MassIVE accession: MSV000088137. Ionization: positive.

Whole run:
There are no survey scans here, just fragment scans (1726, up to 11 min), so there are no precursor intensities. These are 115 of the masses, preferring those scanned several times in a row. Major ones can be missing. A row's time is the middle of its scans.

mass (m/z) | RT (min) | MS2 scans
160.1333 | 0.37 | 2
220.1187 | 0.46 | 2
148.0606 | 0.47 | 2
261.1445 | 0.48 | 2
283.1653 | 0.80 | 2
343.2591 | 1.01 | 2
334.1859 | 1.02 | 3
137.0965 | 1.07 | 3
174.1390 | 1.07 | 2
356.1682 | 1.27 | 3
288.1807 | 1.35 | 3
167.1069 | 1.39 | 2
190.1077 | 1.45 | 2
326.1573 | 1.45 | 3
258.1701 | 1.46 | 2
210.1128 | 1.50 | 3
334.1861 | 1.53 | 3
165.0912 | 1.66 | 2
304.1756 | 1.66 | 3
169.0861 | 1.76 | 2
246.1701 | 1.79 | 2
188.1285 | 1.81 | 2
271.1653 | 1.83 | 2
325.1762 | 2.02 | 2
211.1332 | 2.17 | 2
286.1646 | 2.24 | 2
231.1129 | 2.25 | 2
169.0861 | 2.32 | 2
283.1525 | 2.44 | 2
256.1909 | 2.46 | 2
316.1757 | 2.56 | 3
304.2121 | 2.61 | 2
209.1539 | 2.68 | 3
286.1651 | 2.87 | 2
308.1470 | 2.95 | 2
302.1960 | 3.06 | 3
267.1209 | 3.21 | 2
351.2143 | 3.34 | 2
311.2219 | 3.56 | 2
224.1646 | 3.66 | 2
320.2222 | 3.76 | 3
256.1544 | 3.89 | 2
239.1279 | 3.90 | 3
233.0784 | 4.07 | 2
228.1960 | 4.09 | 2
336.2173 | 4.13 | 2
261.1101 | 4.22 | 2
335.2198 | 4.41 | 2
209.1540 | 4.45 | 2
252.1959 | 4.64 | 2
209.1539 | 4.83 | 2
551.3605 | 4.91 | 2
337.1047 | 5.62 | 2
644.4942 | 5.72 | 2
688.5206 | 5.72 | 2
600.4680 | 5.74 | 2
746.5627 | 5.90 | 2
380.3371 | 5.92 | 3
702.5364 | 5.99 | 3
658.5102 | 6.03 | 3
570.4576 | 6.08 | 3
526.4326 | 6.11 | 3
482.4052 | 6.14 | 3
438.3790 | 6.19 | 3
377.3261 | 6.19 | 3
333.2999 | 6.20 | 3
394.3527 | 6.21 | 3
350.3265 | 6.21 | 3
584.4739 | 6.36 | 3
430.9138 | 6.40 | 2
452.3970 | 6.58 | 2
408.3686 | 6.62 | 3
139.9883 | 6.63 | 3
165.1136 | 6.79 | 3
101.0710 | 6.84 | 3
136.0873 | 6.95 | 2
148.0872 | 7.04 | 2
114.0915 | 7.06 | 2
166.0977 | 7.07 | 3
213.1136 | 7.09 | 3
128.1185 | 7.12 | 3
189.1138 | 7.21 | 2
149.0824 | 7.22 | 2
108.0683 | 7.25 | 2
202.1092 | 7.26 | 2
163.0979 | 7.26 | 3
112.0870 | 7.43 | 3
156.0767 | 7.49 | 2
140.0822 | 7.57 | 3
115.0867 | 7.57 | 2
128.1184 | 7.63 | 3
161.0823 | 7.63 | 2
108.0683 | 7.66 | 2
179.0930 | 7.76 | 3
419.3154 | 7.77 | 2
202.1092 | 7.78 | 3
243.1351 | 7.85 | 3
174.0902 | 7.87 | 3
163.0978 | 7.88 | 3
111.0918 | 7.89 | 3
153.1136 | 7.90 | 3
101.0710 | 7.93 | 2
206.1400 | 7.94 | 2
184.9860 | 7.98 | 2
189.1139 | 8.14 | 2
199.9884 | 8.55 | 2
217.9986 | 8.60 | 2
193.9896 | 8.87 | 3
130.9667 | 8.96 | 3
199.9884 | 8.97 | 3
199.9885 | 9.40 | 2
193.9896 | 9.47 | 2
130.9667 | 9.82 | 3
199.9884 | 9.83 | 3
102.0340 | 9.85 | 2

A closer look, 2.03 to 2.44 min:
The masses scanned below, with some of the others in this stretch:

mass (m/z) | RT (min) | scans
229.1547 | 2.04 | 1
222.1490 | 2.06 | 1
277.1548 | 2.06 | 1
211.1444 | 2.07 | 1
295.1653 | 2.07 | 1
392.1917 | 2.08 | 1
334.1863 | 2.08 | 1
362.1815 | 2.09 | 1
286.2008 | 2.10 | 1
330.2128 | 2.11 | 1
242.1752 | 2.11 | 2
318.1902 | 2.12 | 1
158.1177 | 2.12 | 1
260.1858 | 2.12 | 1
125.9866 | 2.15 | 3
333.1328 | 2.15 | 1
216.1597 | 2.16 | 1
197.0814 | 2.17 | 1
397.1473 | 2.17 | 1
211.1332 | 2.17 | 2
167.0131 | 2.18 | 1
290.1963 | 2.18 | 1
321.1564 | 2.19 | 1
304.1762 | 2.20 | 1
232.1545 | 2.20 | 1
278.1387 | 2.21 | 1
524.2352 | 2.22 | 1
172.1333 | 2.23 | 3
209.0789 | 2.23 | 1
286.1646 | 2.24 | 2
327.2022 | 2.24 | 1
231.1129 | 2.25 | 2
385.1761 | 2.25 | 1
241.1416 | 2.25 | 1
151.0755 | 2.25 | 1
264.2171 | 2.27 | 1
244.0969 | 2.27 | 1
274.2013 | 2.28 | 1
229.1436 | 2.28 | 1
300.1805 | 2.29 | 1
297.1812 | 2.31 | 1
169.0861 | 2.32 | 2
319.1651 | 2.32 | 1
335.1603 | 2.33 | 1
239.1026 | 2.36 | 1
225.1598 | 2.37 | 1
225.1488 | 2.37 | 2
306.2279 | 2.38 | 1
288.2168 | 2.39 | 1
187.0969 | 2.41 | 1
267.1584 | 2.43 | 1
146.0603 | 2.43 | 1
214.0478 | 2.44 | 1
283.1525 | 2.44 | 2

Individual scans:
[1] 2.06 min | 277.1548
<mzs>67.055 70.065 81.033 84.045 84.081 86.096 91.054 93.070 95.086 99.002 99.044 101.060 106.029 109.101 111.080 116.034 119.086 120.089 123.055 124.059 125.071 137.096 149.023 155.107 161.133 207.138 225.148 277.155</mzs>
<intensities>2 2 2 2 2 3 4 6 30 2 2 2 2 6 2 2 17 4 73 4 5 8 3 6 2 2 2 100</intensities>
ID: The ion is C15H21N2O3+.
Assigned peaks:
91.054 C7H7+
93.070 C7H9+
95.086 C7H11+
109.101 C8H13+
119.086 C9H11+
123.055 C6H7N2O+
125.071 C6H9N2O+
137.096 C9H13O+
149.023 C8H5O3+
155.107 C9H15O2+
277.155 C15H21N2O3+ (precursor)

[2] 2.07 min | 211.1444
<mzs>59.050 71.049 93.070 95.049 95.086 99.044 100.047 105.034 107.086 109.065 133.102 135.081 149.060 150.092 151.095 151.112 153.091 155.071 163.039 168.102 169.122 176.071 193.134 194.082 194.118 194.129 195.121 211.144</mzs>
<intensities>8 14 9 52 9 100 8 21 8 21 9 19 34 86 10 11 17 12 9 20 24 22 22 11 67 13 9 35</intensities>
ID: The ion is C11H19N2O2+.
Assigned peaks:
59.050 C3H7O+
71.049 C4H7O+
93.070 C7H9+
95.049 C6H7O+
95.086 C7H11+
99.044 C5H7O2+
105.034 C7H5O+
107.086 C8H11+
109.065 C7H9O+
133.102 C10H13+ (loss of CH6N2O2)
135.081 C9H11O+ (loss of C2H8N2O)
150.092 C9H12NO+ (loss of C2H7NO)
151.112 C10H15O+ (loss of CH4N2O)
153.091 C9H13O2+ (loss of C2H6N2)
168.102 C9H14NO2+ (loss of C2H5N)
169.122 C10H17O2+ (loss of CH2N2)
193.134 C11H17N2O+ (loss of H2O)
194.118 C11H16NO2+ (loss of NH3)
211.144 C11H19N2O2+ (precursor)

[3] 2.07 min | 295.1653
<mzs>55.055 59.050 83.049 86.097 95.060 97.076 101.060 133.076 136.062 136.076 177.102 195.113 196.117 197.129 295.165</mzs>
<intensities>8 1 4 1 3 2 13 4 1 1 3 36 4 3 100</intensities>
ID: The ion is C15H23N2O4+.
Assigned peaks:
55.055 C4H7+
83.049 C5H7O+
95.060 C5H7N2+
97.076 C5H9N2+
101.060 C5H9O2+
133.076 C8H9N2+
136.076 C8H10NO+
177.102 C10H13N2O+
195.113 C10H15N2O2+
197.129 C10H17N2O2+ (loss of C5H6O2)
295.165 C15H23N2O4+ (precursor)

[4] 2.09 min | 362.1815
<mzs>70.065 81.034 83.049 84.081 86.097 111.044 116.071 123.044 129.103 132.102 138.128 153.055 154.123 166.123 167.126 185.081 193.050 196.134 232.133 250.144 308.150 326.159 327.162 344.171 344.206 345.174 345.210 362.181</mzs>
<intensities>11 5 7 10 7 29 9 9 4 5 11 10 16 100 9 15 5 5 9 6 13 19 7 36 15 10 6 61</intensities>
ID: Tentative composition C16H28NO8+.
Assigned peaks:
70.065 C4H8N+
81.034 C5H5O+
83.049 C5H7O+
84.081 C5H10N+
86.097 C5H12N+
111.044 C6H7O2+
116.071 C5H10NO2+
123.044 C7H7O2+
132.102 C6H14NO2+
138.128 C9H16N+
153.055 C8H9O3+
154.123 C9H16NO+
166.123 C10H16NO+
185.081 C9H13O4+
193.050 C10H9O4+
196.134 C11H18NO2+
232.133 C14H18NO2+
250.144 C14H20NO3+
308.150 C16H22NO5+ (loss of 3 H2O)
326.159 C16H24NO6+ (loss of 2 H2O)
344.171 C16H26NO7+ (loss of H2O)
362.181 C16H28NO8+ (precursor)

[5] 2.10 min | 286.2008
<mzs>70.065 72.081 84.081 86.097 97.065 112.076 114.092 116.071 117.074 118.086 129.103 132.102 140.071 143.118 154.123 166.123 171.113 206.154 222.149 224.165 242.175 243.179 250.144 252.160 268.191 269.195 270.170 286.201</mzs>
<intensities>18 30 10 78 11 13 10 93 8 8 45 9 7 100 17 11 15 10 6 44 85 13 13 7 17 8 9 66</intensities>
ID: Tentative composition C15H28NO4+.
Assigned peaks:
70.065 C4H8N+
72.081 C4H10N+
84.081 C5H10N+
86.097 C5H12N+
97.065 C6H9O+
112.076 C6H10NO+
114.092 C6H12NO+
116.071 C5H10NO2+
118.086 C5H12NO2+
132.102 C6H14NO2+
140.071 C7H10NO2+
154.123 C9H16NO+
166.123 C10H16NO+
206.154 C13H20NO+
222.149 C13H20NO2+
224.165 C13H22NO2+ (loss of C2H6O2)
242.175 C13H24NO3+ (loss of C2H4O)
252.160 C14H22NO3+
268.191 C15H26NO3+ (loss of H2O)
270.170 C14H24NO4+ (loss of CH4)
286.201 C15H28NO4+ (precursor)

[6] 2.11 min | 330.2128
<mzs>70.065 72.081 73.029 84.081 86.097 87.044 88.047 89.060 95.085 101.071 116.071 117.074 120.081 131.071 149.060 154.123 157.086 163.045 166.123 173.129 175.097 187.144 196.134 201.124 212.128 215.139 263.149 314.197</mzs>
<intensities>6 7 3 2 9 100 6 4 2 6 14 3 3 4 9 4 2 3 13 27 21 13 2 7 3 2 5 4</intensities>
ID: Tentative composition C14H28N5O4+. The call may need more than this one scan.
Assigned peaks:
70.065 C4H8N+
72.081 C4H10N+
86.097 C5H12N+
87.044 C4H7O2+
101.071 C4H9N2O+
116.071 C5H10NO2+
131.071 C6H11O3+
149.060 C9H9O2+
154.123 C9H16NO+
166.123 C10H16NO+
173.129 C8H17N2O2+
175.097 C8H15O4+
187.144 C9H19N2O2+
201.124 C9H17N2O3+

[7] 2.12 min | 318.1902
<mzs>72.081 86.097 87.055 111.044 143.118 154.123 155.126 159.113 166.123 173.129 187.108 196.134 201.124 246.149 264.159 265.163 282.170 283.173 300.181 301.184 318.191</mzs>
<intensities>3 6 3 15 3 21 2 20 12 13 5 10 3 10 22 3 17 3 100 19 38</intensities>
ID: Ion C15H28NO6+, likely [M+H]+ of C15H27NO6; structure open.
Assigned peaks:
86.097 C5H12N+
111.044 C6H7O2+
154.123 C9H16NO+
166.123 C10H16NO+
196.134 C11H18NO2+
246.149 C15H20NO2+
264.159 C15H22NO3+ (loss of 3 H2O)
282.170 C15H24NO4+ (loss of 2 H2O)
300.181 C15H26NO5+ (loss of H2O)
318.191 C15H28NO6+ (precursor)

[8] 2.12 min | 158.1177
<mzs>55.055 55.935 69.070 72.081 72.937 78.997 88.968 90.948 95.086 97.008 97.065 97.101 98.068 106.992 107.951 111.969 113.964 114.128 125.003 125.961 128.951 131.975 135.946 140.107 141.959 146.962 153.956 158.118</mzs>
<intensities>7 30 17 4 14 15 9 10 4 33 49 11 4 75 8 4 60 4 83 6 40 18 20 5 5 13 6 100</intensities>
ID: The ion is C8H16NO2+. Much of the strong signal is not assigned to this ion.

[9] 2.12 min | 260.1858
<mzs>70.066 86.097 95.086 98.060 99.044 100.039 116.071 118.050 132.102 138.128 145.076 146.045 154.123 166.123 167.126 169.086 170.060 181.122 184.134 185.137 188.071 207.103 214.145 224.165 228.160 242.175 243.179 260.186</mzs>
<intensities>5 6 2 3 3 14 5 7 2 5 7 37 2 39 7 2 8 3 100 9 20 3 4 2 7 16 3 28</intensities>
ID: The ion is C13H26NO4+.
Assigned peaks:
70.066 C4H8N+
86.097 C5H12N+
100.039 C4H6NO2+
116.071 C5H10NO2+
118.050 C4H8NO3+
138.128 C9H16N+
146.045 C5H8NO4+
166.123 C10H16NO+
184.134 C10H18NO2+ (loss of C3H8O2)
228.160 C12H22NO3+ (loss of CH4O)
242.175 C13H24NO3+ (loss of H2O)
260.186 C13H26NO4+ (precursor)

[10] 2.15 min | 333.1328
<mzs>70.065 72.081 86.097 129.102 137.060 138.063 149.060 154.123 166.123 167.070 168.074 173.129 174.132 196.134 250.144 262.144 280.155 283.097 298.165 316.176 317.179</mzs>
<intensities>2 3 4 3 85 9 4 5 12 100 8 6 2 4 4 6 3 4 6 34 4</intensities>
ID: The ion is C18H21O6+.
Assigned peaks:
137.060 C8H9O2+
167.070 C9H11O3+

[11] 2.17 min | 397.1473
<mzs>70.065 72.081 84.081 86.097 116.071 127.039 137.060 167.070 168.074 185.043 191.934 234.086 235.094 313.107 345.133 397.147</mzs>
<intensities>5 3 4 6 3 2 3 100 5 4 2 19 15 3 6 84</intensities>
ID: Ion C17H26NaO9+, likely [M+Na]+ of C17H26O9; structure open.
Assigned peaks:
167.070 C9H11O3+
234.086 C11H15NaO4+•
235.094 C11H16NaO4+
397.147 C17H26NaO9+ (precursor)
Ranked candidates for C17H26O9 [M+Na]+:
Dihydrosyringin, COc1cc(CCCO)cc(OC)c1OC1OC(CO)C(O)C(O)C1O, p=43%
not listed, p=57%

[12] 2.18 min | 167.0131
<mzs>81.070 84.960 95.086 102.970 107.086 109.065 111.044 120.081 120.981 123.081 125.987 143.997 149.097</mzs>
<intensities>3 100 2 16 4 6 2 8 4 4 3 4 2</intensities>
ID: Likely calcium adduct ion: CaC5H7N2O2+.

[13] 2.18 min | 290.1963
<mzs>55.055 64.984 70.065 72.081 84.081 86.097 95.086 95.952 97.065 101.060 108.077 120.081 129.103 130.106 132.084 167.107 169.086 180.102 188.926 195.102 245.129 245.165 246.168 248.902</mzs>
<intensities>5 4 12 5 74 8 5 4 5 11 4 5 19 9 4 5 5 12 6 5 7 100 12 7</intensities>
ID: Tentative composition C14H28NO5+. This scan alone may not settle the call. Much of the strong signal is not assigned to this ion.

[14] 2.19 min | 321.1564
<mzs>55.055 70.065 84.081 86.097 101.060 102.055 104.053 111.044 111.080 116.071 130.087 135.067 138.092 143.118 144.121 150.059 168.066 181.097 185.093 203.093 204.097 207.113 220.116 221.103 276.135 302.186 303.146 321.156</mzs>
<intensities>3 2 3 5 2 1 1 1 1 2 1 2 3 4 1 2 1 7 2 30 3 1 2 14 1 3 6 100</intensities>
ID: Mass differences fit H2O to 303.146. Tentative formulas, best first: C15H21N4O4+, score 0.77. If right, neutral C15H20N4O4, [M+H]+. Assuming C15H21N4O4+: assigned product ions: 303.146 C15H19N4O3+, 276.135 C14H18N3O3+, 221.103 C10H13N4O2+, 207.113 C11H15N2O2+, 203.093 C10H11N4O+, 185.093 C8H13N2O3+, 181.097 C9H13N2O2+, 168.066 C8H10NO3+, 143.118 C7H15N2O+, 138.092 C8H12NO+, 135.067 C6H7N4+, 130.087 C6H12NO2+, 116.071 C5H10NO2+, 111.044 C6H7O2+, 101.060 C5H9O2+, 86.097 C5H12N+, 84.081 C5H10N+, 70.065 C4H8N+, 55.055 C4H7+.

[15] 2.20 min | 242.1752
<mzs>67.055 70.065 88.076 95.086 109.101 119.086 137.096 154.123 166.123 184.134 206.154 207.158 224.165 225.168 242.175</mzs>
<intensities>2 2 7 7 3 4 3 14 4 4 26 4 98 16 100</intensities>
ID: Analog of delta-Decalactone (CCCCCC1CCCC(=O)O1); mass difference +71.0371, +C3H5NO. Ion C13H24NO3+, neutral C13H23NO3. The scaffold is a hypothesis.
Assigned peaks:
95.086 C7H11+
109.101 C8H13+
154.123 C9H16NO+ (loss of C4H8O2)
166.123 C10H16NO+ (loss of C3H8O2)
206.154 C13H20NO+ (loss of 2 H2O)
224.165 C13H22NO2+ (loss of H2O)
242.175 C13H24NO3+ (precursor)

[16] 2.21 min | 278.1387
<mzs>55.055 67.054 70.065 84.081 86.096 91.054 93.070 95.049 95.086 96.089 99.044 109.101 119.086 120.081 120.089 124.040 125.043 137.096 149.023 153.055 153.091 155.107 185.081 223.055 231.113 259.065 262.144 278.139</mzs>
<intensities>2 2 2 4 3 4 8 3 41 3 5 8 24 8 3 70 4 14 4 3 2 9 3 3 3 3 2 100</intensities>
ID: The ion is C15H20NO4+.
Assigned peaks:
84.081 C5H10N+
91.054 C7H7+
93.070 C7H9+
95.049 C6H7O+
95.086 C7H11+
99.044 C5H7O2+
109.101 C8H13+
119.086 C9H11+
120.081 C8H10N+
124.040 C6H6NO2+
137.096 C9H13O+
149.023 C8H5O3+
153.055 C8H9O3+
155.107 C9H15O2+
185.081 C9H13O4+ (loss of C6H7N)
278.139 C15H20NO4+ (precursor)

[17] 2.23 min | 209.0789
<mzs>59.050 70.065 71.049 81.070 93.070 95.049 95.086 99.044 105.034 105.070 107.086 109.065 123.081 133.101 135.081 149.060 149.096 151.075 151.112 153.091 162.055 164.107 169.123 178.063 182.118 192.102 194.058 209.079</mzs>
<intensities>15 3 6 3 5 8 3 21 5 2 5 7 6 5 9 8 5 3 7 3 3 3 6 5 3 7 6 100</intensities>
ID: Small ions: 123.081 C8H11O+, 109.065 C7H9O+, 107.086 C8H11+, 99.044 C5H7O2+, 95.086 C7H11+, 95.049 C6H7O+, 93.070 C7H9+, 81.070 C6H9+, 71.049 C4H7O+, 70.065 C4H8N+, 59.050 C3H7O+.

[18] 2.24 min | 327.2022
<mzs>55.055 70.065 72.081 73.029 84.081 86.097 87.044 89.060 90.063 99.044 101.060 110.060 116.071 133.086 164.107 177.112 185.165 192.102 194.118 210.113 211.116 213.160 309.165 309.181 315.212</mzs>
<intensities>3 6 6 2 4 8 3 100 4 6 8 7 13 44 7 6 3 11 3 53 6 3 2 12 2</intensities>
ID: Best structure, with high confidence: heptaethylene glycol, OCCOCCOCCOCCOCCOCCOCCO (C14H30O8, [M+H]+). This scan alone may not settle the call.
Assigned peaks:
89.060 C4H9O2+ from *CCOCCO
99.044 C5H7O2+
101.060 C5H9O2+
133.086 C6H13O3+ from *CCOCCOCCO
177.112 C8H17O4+ from *CCOCCOCCOCCO
Ranked candidates for C14H30O8 [M+H]+:
heptaethylene glycol, OCCOCCOCCOCCOCCOCCOCCO, p=90%
not listed, p=10%

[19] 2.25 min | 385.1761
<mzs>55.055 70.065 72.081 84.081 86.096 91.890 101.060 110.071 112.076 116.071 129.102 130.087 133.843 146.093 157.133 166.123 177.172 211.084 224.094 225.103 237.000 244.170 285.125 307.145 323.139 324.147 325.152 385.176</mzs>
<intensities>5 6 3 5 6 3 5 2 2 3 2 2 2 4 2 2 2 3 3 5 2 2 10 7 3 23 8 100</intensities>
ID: Tentative composition C21H25N2O5+. This scan alone may not settle the call.
Assigned peaks:
55.055 C4H7+
70.065 C4H8N+
72.081 C4H10N+
84.081 C5H10N+
86.096 C5H12N+
101.060 C5H9O2+
112.076 C6H10NO+
116.071 C5H10NO2+
129.102 C6H13N2O+
130.087 C6H12NO2+
157.133 C8H17N2O+
166.123 C10H16NO+
211.084 C10H13NO4+•
224.094 C14H12N2O+•
225.103 C14H13N2O+
244.170 C16H22NO+
285.125 C16H17N2O3+
307.145 C19H19N2O2+ (loss of C2H6O3)
323.139 C19H19N2O3+ (loss of C2H6O2)
324.147 C19H20N2O3+•
385.176 C21H25N2O5+ (precursor)

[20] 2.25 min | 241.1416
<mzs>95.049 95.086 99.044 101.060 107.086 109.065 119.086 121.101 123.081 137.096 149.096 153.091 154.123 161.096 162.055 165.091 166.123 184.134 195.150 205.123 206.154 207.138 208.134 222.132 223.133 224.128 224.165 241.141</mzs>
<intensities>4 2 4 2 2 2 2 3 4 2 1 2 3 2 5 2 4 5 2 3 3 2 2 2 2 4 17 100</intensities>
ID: The ion is C11H22NaO4+. This ion alone may not settle the call.

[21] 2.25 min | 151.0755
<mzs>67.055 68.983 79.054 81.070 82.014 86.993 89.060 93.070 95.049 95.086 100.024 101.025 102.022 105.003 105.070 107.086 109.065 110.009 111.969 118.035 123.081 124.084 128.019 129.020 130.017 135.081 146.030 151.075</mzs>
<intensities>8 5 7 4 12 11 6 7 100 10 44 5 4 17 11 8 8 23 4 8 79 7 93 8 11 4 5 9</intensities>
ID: The ion is C9H11O2+. Much of the strong signal is not assigned to this ion.

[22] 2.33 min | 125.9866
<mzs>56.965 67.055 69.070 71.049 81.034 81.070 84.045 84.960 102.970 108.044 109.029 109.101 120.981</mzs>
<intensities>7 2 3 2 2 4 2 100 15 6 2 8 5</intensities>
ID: Likely calcium adduct ion: CaC3H4NO2+.

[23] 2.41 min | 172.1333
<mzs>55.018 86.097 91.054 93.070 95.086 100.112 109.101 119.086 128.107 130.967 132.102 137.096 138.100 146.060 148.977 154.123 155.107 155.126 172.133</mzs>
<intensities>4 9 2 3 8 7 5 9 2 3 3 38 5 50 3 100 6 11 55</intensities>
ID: The ion is C9H18NO2+.
Assigned peaks:
55.018 C3H3O+
86.097 C5H12N+ (loss of C4H6O2)
95.086 C7H11+ (loss of C2H7NO2)
100.112 C6H14N+ (loss of C3H4O2)
109.101 C8H13+ (loss of CH5NO2)
119.086 C9H11+ (loss of 2 H2O + NH3)
137.096 C9H13O+ (loss of H2O + NH3)
154.123 C9H16NO+ (loss of H2O)
155.107 C9H15O2+ (loss of NH3)
172.133 C9H18NO2+ (precursor)

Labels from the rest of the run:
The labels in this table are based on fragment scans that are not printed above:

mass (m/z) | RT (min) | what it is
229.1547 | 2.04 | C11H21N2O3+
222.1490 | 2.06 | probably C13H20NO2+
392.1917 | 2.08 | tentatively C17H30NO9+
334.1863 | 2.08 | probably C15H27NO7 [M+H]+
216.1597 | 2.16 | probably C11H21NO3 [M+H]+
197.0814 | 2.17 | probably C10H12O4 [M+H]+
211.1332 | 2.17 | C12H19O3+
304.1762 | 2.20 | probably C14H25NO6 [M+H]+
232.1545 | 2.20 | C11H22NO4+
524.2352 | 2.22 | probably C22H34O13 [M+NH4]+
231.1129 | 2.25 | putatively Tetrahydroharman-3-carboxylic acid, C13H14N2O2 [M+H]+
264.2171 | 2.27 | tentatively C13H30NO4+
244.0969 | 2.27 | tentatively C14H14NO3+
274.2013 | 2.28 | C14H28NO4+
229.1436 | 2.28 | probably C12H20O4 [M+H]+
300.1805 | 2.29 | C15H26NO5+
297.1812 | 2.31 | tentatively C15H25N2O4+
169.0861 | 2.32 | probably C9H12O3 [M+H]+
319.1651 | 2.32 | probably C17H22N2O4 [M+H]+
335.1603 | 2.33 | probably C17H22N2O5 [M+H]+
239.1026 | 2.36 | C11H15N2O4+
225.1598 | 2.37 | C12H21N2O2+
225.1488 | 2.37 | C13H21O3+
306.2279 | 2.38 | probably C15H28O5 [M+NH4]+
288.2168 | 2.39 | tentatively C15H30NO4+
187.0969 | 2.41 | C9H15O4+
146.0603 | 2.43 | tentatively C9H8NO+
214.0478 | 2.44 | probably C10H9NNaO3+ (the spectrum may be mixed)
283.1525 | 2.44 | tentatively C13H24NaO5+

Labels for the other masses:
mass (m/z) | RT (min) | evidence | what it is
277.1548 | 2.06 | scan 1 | C15H21N2O3+
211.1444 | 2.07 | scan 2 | C11H19N2O2+
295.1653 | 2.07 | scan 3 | C15H23N2O4+
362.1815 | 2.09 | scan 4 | tentatively C16H28NO8+
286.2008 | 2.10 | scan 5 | tentatively C15H28NO4+
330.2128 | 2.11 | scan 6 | tentatively C14H28N5O4+
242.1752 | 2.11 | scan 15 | C13H24NO3+
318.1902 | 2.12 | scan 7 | probably C15H27NO6 [M+H]+
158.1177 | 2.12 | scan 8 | probably C8H16NO2+ (the spectrum may be mixed)
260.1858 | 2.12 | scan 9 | C13H26NO4+
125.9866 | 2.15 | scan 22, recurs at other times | probably a calcium adduct ion (perhaps background, or a peak's tail)
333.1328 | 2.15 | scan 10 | C18H21O6+
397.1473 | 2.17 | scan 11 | probably C17H26O9 [M+Na]+
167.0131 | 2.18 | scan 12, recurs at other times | probably a calcium adduct ion (perhaps background, or a peak's tail)
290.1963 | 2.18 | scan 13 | tentatively C14H28NO5+ (the spectrum may be mixed)
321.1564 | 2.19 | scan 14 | not assigned
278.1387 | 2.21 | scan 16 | C15H20NO4+
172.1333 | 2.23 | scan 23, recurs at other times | C9H18NO2+ (perhaps background, or a peak's tail)
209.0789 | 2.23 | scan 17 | not assigned
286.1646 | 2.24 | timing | probably [M+H-H2O]+ of the molecule that gives 304.1762 (C14H25NO6)
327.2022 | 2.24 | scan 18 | likely heptaethylene glycol, C14H30O8 [M+H]+, usually a lab contaminant
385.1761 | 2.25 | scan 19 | tentatively C21H25N2O5+
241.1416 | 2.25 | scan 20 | probably C11H22NaO4+
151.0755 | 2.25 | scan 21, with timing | probably [M+H-H2O]+ of the molecule that gives 169.0861 (C9H12O3)
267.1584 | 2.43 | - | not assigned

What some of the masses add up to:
- At 2.20 min, 2 masses probably come from one molecule, C14H25NO6: 304.1762 [M+H]+ and 286.1646 [M+H-H2O]+.
- At 2.32 min, 2 masses probably come from one molecule, C9H12O3: 169.0861 [M+H]+ and 151.0755 [M+H-H2O]+.